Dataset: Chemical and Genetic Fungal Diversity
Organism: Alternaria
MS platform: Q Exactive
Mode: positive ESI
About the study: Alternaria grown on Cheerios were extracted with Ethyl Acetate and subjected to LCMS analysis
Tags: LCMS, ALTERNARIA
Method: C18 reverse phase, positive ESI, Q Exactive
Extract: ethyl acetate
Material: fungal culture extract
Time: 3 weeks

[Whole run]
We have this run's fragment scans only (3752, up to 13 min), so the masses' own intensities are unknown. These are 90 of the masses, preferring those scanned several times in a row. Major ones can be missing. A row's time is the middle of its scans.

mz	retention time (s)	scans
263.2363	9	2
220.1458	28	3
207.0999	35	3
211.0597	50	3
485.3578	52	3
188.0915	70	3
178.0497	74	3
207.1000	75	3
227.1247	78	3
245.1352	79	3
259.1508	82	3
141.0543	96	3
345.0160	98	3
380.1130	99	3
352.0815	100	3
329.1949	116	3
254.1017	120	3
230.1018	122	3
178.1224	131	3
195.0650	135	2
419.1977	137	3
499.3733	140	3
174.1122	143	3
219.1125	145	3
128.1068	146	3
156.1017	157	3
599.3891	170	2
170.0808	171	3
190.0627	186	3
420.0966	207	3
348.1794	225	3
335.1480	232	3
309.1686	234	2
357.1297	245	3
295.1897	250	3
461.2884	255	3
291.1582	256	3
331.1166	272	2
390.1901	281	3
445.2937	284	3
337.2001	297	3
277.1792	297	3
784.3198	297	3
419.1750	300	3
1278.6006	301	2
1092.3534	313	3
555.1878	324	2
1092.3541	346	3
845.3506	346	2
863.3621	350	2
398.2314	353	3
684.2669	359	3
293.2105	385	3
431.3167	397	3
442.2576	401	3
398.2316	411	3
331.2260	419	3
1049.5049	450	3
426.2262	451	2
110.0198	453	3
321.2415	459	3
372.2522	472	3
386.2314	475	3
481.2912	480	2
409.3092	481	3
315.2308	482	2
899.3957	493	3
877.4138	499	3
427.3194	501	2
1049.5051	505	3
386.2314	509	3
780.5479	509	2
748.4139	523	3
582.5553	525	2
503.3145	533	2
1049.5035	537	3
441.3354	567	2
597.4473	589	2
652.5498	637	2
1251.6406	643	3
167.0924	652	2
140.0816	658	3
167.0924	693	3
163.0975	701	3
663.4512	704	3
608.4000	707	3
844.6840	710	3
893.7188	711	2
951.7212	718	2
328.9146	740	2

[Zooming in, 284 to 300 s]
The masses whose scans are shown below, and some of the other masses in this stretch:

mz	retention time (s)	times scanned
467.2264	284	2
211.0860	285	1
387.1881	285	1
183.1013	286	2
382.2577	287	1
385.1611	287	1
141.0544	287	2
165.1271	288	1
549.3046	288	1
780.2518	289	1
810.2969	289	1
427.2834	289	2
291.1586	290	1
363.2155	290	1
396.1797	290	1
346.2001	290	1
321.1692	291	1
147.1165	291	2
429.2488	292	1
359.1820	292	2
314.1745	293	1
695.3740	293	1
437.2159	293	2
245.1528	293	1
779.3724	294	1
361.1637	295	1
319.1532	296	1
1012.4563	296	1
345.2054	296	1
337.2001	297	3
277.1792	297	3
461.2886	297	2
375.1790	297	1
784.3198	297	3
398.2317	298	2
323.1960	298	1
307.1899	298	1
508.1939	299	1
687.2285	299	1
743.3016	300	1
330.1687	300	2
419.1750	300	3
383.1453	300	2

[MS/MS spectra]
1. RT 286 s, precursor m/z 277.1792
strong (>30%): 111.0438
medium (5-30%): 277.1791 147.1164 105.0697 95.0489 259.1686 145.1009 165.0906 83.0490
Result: Ion formula C17H25O3+; adduct and structure open. Estimated probability 0.99.
Peaks:
  277.1791 C17H25O3+ precursor
  259.1686 C17H23O2+ loss of H2O
  165.0906 C10H13O2+
  147.1164 C11H15+
  145.1009 C11H13+
  111.0438 C6H7O2+
  105.0697 C8H9+
  95.0489 C6H7O+
  83.0490 C5H7O+

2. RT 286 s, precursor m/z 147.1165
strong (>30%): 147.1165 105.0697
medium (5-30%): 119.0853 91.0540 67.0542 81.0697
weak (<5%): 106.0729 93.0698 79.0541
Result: Ion formula C11H15+; adduct and structure open. Estimated probability 1.00.
Peaks:
  147.1165 C11H15+ precursor
  119.0853 C9H11+ loss of C2H4
  105.0697 C8H9+ loss of C3H6
  93.0698 C7H9+ loss of C4H6
  91.0540 C7H7+ loss of C4H8
  81.0697 C6H9+ loss of C5H6
  67.0542 C5H7+ loss of C6H8

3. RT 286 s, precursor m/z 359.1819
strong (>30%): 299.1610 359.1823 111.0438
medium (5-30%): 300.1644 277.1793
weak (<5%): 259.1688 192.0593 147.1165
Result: Likely formula C19H28O5 ([M+Na]+, ion C19H28NaO5+). Estimated probability 0.97.
Peaks:
  359.1823 C19H28NaO5+ precursor
  299.1610 C17H24NaO3+ loss of C2H4O2
  277.1793 C17H25O3+ loss of C2H3NaO2
  259.1688 C17H23O2+
  111.0438 C6H7O2+
Possible structures for C19H28O5 [M+Na]+ (probability):
  18% C=C(C)C1CCC(C)C(=O)C1C(CCC=CC(=O)OC)OC(C)=O
  82% other

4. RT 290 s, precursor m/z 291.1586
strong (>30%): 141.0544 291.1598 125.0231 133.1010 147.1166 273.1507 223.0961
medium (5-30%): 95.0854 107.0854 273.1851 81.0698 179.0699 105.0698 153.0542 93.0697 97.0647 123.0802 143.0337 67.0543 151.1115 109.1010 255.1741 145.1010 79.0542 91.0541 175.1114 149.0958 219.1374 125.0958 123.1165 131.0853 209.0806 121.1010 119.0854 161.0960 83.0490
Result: Ion formula C17H23O4+; adduct and structure open. Estimated probability 0.99.
Peaks:
  291.1598 C17H23O4+ precursor
  223.0961 C12H15O4+ loss of C5H8
  219.1374 C14H19O2+ loss of C3H4O2
  209.0806 C11H13O4+ loss of C6H10
  179.0699 C10H11O3+
  175.1114 C12H15O+
  161.0960 C11H13O+
  153.0542 C8H9O3+
  151.1115 C10H15O+
  149.0958 C10H13O+
  147.1166 C11H15+
  145.1010 C11H13+
  143.0337 C6H7O4+
  141.0544 C7H9O3+
  133.1010 C10H13+
  131.0853 C10H11+
  125.0958 C8H13O+
  125.0231 C6H5O3+
  123.1165 C9H15+
  123.0802 C8H11O+
  121.1010 C9H13+
  119.0854 C9H11+
  109.1010 C8H13+
  107.0854 C8H11+
  105.0698 C8H9+
  97.0647 C6H9O+
  95.0854 C7H11+
  93.0697 C7H9+
  91.0541 C7H7+
  83.0490 C5H7O+
  81.0698 C6H9+
  79.0542 C6H7+
  67.0543 C5H7+

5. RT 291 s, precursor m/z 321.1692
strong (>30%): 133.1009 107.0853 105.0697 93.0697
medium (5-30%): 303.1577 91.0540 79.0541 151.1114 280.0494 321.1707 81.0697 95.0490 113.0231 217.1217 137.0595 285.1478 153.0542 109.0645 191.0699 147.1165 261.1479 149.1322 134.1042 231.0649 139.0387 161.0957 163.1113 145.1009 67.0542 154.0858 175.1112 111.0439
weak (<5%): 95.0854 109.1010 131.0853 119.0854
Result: Ion formula C18H25O5+; adduct and structure open. Estimated probability 1.00.
Peaks:
  321.1707 C18H25O5+ precursor
  303.1577 C18H23O4+ loss of H2O
  285.1478 C18H21O3+ loss of 2 H2O
  261.1479 C16H21O3+ loss of C2H4O2
  217.1217 C14H17O2+
  191.0699 C11H11O3+
  175.1112 C12H15O+
  163.1113 C11H15O+
  161.0957 C11H13O+
  153.0542 C8H9O3+
  151.1114 C10H15O+
  149.1322 C11H17+
  147.1165 C11H15+
  145.1009 C11H13+
  139.0387 C7H7O3+
  137.0595 C8H9O2+
  133.1009 C10H13+
  131.0853 C10H11+
  119.0854 C9H11+
  113.0231 C5H5O3+
  111.0439 C6H7O2+
  109.1010 C8H13+
  109.0645 C7H9O+
  107.0853 C8H11+
  105.0697 C8H9+
  95.0854 C7H11+
  95.0490 C6H7O+
  93.0697 C7H9+
  91.0540 C7H7+
  81.0697 C6H9+
  79.0541 C6H7+
  67.0542 C5H7+

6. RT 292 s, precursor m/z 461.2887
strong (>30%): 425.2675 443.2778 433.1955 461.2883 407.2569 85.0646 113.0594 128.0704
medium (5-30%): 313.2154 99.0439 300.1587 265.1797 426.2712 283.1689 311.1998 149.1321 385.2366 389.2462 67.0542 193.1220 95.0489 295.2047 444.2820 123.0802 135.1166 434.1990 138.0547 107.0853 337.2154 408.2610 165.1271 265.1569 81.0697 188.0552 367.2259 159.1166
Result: Ion formula C27H41O6+; adduct and structure open. Estimated probability 0.99.
Peaks:
  461.2883 C27H41O6+ precursor
  443.2778 C27H39O5+ loss of H2O
  425.2675 C27H37O4+ loss of 2 H2O
  407.2569 C27H35O3+ loss of 3 H2O
  389.2462 C27H33O2+
  385.2366 C24H33O4+ loss of C3H8O2
  367.2259 C24H31O3+
  313.2154 C21H29O2+
  311.1998 C21H27O2+
  295.2047 C21H27O+
  283.1689 C19H23O2+
  265.1797 C16H25O3+
  193.1220 C12H17O2+
  165.1271 C11H17O+
  159.1166 C12H15+
  149.1321 C11H17+
  135.1166 C10H15+
  123.0802 C8H11O+
  113.0594 C6H9O2+
  107.0853 C8H11+
  99.0439 C5H7O2+
  95.0489 C6H7O+
  85.0646 C5H9O+
  81.0697 C6H9+
  67.0542 C5H7+

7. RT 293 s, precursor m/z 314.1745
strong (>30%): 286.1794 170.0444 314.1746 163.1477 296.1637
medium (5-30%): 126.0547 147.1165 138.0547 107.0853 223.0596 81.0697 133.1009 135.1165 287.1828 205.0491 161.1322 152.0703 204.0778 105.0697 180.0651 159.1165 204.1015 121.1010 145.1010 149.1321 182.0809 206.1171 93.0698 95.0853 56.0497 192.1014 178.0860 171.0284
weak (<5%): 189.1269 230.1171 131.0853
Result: Ion formula C19H24NO3+; adduct and structure open. Estimated probability 0.95.
Peaks:
  314.1746 C19H24NO3+ precursor
  296.1637 C19H22NO2+ loss of H2O
  286.1794 C18H24NO2+ loss of CO
  230.1171 C14H16NO2+ loss of C5H8O
  206.1171 C12H16NO2+
  204.1015 C12H14NO2+
  204.0778 C12H12O3+•
  192.1014 C11H14NO2+
  189.1269 C13H17O+
  182.0809 C9H12NO3+
  180.0651 C9H10NO3+
  178.0860 C10H12NO2+
  163.1477 C12H19+
  161.1322 C12H17+
  159.1165 C12H15+
  152.0703 C8H10NO2+
  149.1321 C11H17+
  147.1165 C11H15+
  145.1010 C11H13+
  138.0547 C7H8NO2+
  135.1165 C10H15+
  133.1009 C10H13+
  131.0853 C10H11+
  126.0547 C6H8NO2+
  121.1010 C9H13+
  107.0853 C8H11+
  105.0697 C8H9+
  95.0853 C7H11+
  93.0698 C7H9+
  81.0697 C6H9+
  56.0497 C3H6N+

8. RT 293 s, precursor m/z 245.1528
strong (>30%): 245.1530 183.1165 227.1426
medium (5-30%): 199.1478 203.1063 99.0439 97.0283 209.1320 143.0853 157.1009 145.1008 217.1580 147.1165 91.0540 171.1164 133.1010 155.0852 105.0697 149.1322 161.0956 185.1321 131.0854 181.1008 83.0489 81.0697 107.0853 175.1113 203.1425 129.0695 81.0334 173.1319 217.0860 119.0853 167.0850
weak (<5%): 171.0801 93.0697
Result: Ion formula C16H21O2+; adduct and structure open. Estimated probability 1.00.
Peaks:
  245.1530 C16H21O2+ precursor
  227.1426 C16H19O+ loss of H2O
  217.1580 C15H21O+ loss of CO
  209.1320 C16H17+ loss of 2 H2O
  203.1425 C14H19O+ loss of C2H2O
  203.1063 C13H15O2+ loss of C3H6
  199.1478 C15H19+ loss of CH2O2
  185.1321 C14H17+ loss of C2H4O2
  183.1165 C14H15+ loss of C2H6O2
  181.1008 C14H13+
  175.1113 C12H15O+ loss of C4H6O
  173.1319 C13H17+ loss of C3H4O2
  171.1164 C13H15+ loss of C3H6O2
  171.0801 C12H11O+ loss of C4H10O
  167.0850 C13H11+
  161.0956 C11H13O+ loss of C5H8O
  157.1009 C12H13+ loss of C4H8O2
  155.0852 C12H11+ loss of C4H10O2
  149.1322 C11H17+ loss of C5H4O2
  147.1165 C11H15+ loss of C5H6O2
  145.1008 C11H13+
  143.0853 C11H11+
  133.1010 C10H13+
  131.0854 C10H11+
  129.0695 C10H9+
  119.0853 C9H11+
  107.0853 C8H11+
  105.0697 C8H9+
  99.0439 C5H7O2+
  97.0283 C5H5O2+
  93.0697 C7H9+
  91.0540 C7H7+
  83.0489 C5H7O+
  81.0697 C6H9+
  81.0334 C5H5O+

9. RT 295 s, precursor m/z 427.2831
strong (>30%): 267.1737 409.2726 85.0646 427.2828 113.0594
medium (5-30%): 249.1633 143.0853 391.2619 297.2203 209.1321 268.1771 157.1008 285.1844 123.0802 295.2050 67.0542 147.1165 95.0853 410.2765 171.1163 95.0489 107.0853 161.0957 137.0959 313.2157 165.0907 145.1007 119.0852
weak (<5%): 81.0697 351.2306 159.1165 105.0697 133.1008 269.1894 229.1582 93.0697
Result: Ion formula C27H39O4+; adduct and structure open. Estimated probability 0.99.
Peaks:
  427.2828 C27H39O4+ precursor
  409.2726 C27H37O3+ loss of H2O
  391.2619 C27H35O2+ loss of 2 H2O
  351.2306 C24H31O2+ loss of C3H8O2
  313.2157 C21H29O2+
  297.2203 C21H29O+
  295.2050 C21H27O+
  285.1844 C19H25O2+
  269.1894 C19H25O+
  267.1737 C19H23O+
  249.1633 C19H21+
  229.1582 C16H21O+
  209.1321 C16H17+
  171.1163 C13H15+
  165.0907 C10H13O2+
  161.0957 C11H13O+
  159.1165 C12H15+
  157.1008 C12H13+
  147.1165 C11H15+
  145.1007 C11H13+
  143.0853 C11H11+
  137.0959 C9H13O+
  133.1008 C10H13+
  123.0802 C8H11O+
  119.0852 C9H11+
  113.0594 C6H9O2+
  107.0853 C8H11+
  105.0697 C8H9+
  95.0853 C7H11+
  95.0489 C6H7O+
  93.0697 C7H9+
  85.0646 C5H9O+
  81.0697 C6H9+
  67.0542 C5H7+

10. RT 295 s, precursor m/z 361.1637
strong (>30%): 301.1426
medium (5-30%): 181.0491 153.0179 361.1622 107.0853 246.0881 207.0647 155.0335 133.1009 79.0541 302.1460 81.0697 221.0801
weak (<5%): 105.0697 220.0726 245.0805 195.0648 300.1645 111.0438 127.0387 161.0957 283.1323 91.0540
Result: Likely formula C20H24O6 ([M+H]+, ion C20H25O6+). Estimated probability 0.93.
Peaks:
  361.1622 C20H25O6+ precursor
  301.1426 C18H21O4+ loss of C2H4O2
  246.0881 C14H14O4+•
  245.0805 C14H13O4+
  221.0801 C12H13O4+
  207.0647 C11H11O4+
  181.0491 C9H9O4+
  155.0335 C7H7O4+
  153.0179 C7H5O4+
  133.1009 C10H13+
  107.0853 C8H11+
  105.0697 C8H9+
  81.0697 C6H9+
  79.0541 C6H7+

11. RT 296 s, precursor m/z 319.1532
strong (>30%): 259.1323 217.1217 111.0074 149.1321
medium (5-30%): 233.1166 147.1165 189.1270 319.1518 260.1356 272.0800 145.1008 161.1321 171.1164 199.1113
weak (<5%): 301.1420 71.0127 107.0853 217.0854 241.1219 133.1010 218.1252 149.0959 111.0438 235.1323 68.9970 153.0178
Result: Likely formula C18H22O5 ([M+H]+, ion C18H23O5+). Estimated probability 0.91.
Peaks:
  319.1518 C18H23O5+ precursor
  301.1420 C18H21O4+ loss of H2O
  259.1323 C16H19O3+ loss of C2H4O2
  241.1219 C16H17O2+ loss of C2H6O3
  233.1166 C14H17O3+ loss of C4H6O2
  217.1217 C14H17O2+
  217.0854 C13H13O3+
  199.1113 C14H15O+
  189.1270 C13H17O+
  171.1164 C13H15+
  161.1321 C12H17+
  149.1321 C11H17+
  147.1165 C11H15+
  145.1008 C11H13+
  133.1010 C10H13+
  111.0074 C5H3O3+
  107.0853 C8H11+
  71.0127 C3H3O2+

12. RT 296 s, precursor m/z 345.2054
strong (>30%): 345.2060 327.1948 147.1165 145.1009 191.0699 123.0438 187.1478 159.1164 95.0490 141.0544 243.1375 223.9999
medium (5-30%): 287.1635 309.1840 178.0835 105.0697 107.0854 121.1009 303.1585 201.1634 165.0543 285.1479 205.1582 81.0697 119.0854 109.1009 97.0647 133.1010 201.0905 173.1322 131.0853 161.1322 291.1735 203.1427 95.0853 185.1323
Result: Ion formula C21H29O4+; adduct and structure open. Estimated probability 0.99.
Peaks:
  345.2060 C21H29O4+ precursor
  327.1948 C21H27O3+ loss of H2O
  309.1840 C21H25O2+ loss of 2 H2O
  303.1585 C18H23O4+ loss of C3H6
  291.1735 C21H23O+ loss of 3 H2O
  287.1635 C18H23O3+ loss of C3H6O
  285.1479 C18H21O3+ loss of C3H8O
  243.1375 C16H19O2+
  205.1582 C14H21O+
  203.1427 C14H19O+
  201.1634 C15H21+
  201.0905 C13H13O2+
  191.0699 C11H11O3+
  187.1478 C14H19+
  185.1323 C14H17+
  173.1322 C13H17+
  165.0543 C9H9O3+
  161.1322 C12H17+
  159.1164 C12H15+
  147.1165 C11H15+
  145.1009 C11H13+
  141.0544 C7H9O3+
  133.1010 C10H13+
  131.0853 C10H11+
  123.0438 C7H7O2+
  121.1009 C9H13+
  119.0854 C9H11+
  109.1009 C8H13+
  107.0854 C8H11+
  105.0697 C8H9+
  97.0647 C6H9O+
  95.0853 C7H11+
  95.0490 C6H7O+
  81.0697 C6H9+

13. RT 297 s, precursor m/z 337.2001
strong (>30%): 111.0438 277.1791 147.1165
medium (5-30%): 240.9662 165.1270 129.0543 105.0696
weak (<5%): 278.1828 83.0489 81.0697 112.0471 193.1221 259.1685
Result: Appears at about the same time as scan 3, and together they fit one molecule, C19H28O5, as [M+Na]+ there and [M+H]+ here. That would make the ion C19H29O5+.
Peaks:
  277.1791 C17H25O3+ loss of C2H4O2
  165.1270 C11H17O+
  147.1165 C11H15+
  129.0543 C6H9O3+
  111.0438 C6H7O2+
  105.0696 C8H9+
  83.0489 C5H7O+
  81.0697 C6H9+

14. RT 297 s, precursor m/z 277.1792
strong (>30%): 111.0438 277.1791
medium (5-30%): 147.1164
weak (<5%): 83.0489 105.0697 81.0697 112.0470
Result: Ion formula C17H25O3+; adduct and structure open. Estimated probability 0.99.
Peaks:
  277.1791 C17H25O3+ precursor
  147.1164 C11H15+
  111.0438 C6H7O2+
  105.0697 C8H9+
  83.0489 C5H7O+

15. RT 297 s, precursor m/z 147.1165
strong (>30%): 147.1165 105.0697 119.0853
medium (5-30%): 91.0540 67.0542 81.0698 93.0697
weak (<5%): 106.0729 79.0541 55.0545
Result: Ion formula C11H15+; adduct and structure open. Estimated probability 1.00.
Peaks:
  147.1165 C11H15+ precursor
  119.0853 C9H11+ loss of C2H4
  105.0697 C8H9+ loss of C3H6
  93.0697 C7H9+ loss of C4H6
  91.0540 C7H7+ loss of C4H8
  81.0698 C6H9+ loss of C5H6
  67.0542 C5H7+ loss of C6H8

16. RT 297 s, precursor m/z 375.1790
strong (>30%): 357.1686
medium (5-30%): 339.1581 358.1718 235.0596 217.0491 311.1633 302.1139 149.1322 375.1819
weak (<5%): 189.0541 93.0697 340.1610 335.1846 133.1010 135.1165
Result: Ion formula C21H27O6+; adduct and structure open. Estimated probability 1.00.
Peaks:
  375.1819 C21H27O6+ precursor
  357.1686 C21H25O5+ loss of H2O
  339.1581 C21H23O4+ loss of 2 H2O
  311.1633 C20H23O3+ loss of CH2O2 + H2O
  235.0596 C12H11O5+
  217.0491 C12H9O4+
  189.0541 C11H9O3+
  149.1322 C11H17+
  93.0697 C7H9+

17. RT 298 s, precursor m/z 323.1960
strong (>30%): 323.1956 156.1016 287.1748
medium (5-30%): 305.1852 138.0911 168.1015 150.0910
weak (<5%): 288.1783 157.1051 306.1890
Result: Best ion formula, uncertain: C17H27N2O4+. Estimated probability 0.82.
Peaks:
  323.1956 C17H27N2O4+ precursor
  305.1852 C17H25N2O3+ loss of H2O
  287.1748 C17H23N2O2+ loss of 2 H2O
  168.1015 C9H14NO2+
  156.1016 C8H14NO2+
  150.0910 C9H12NO+
  138.0911 C8H12NO+

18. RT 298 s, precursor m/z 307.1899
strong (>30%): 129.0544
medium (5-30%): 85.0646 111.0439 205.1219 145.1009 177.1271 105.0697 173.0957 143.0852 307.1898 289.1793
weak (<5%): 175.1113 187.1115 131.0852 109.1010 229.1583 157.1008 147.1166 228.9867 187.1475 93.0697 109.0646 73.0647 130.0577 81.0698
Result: Ion formula C18H27O4+; adduct and structure open. Estimated probability 1.00.
Peaks:
  307.1898 C18H27O4+ precursor
  289.1793 C18H25O3+ loss of H2O
  229.1583 C16H21O+ loss of C2H6O3
  205.1219 C13H17O2+
  187.1115 C13H15O+
  177.1271 C12H17O+
  175.1113 C12H15O+
  173.0957 C12H13O+
  145.1009 C11H13+
  143.0852 C11H11+
  131.0852 C10H11+
  129.0544 C6H9O3+
  111.0439 C6H7O2+
  109.1010 C8H13+
  105.0697 C8H9+
  85.0646 C5H9O+

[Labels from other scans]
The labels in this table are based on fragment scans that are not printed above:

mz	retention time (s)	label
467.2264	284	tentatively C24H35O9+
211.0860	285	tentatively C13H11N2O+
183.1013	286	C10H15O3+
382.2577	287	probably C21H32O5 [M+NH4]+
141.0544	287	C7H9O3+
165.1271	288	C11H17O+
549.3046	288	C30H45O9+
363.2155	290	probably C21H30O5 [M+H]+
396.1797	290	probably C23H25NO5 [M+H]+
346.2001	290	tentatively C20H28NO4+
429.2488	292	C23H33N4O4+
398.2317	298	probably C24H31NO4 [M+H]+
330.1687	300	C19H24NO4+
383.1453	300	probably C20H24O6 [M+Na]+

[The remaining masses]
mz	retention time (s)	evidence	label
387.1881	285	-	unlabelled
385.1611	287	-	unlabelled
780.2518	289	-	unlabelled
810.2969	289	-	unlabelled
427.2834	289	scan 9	C27H39O4+
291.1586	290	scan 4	C17H23O4+
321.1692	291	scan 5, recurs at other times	C18H25O5+ (perhaps background, or a peak's tail)
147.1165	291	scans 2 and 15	C11H15+
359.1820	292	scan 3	probably C19H28O5 [M+Na]+
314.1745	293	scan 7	C19H24NO3+
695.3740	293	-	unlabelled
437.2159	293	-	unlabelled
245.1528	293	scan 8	C16H21O2+
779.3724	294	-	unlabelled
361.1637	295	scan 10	probably C20H24O6 [M+H]+
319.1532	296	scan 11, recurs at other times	probably C18H22O5 [M+H]+ (perhaps background, or a peak's tail)
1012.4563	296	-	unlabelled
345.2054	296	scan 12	C21H29O4+
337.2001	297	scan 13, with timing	probably [M+H]+ of the molecule that gives 359.1820 (C19H28O5)
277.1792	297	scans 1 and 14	C17H25O3+
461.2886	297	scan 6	C27H41O6+
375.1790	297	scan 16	C21H27O6+
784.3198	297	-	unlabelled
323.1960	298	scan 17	tentatively C17H27N2O4+
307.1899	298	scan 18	C18H27O4+
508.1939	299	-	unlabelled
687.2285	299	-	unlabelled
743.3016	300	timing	probably [2M+Na]+ of the molecule that gives 361.1637 (C20H24O6)
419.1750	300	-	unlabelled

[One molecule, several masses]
- At 292 s, 2 masses probably come from one molecule, C19H28O5: 359.1820 [M+Na]+ and 337.2001 [M+H]+.
- At 295 s, 2 masses probably come from one molecule, C20H24O6: 361.1637 [M+H]+ and 743.3016 [2M+Na]+.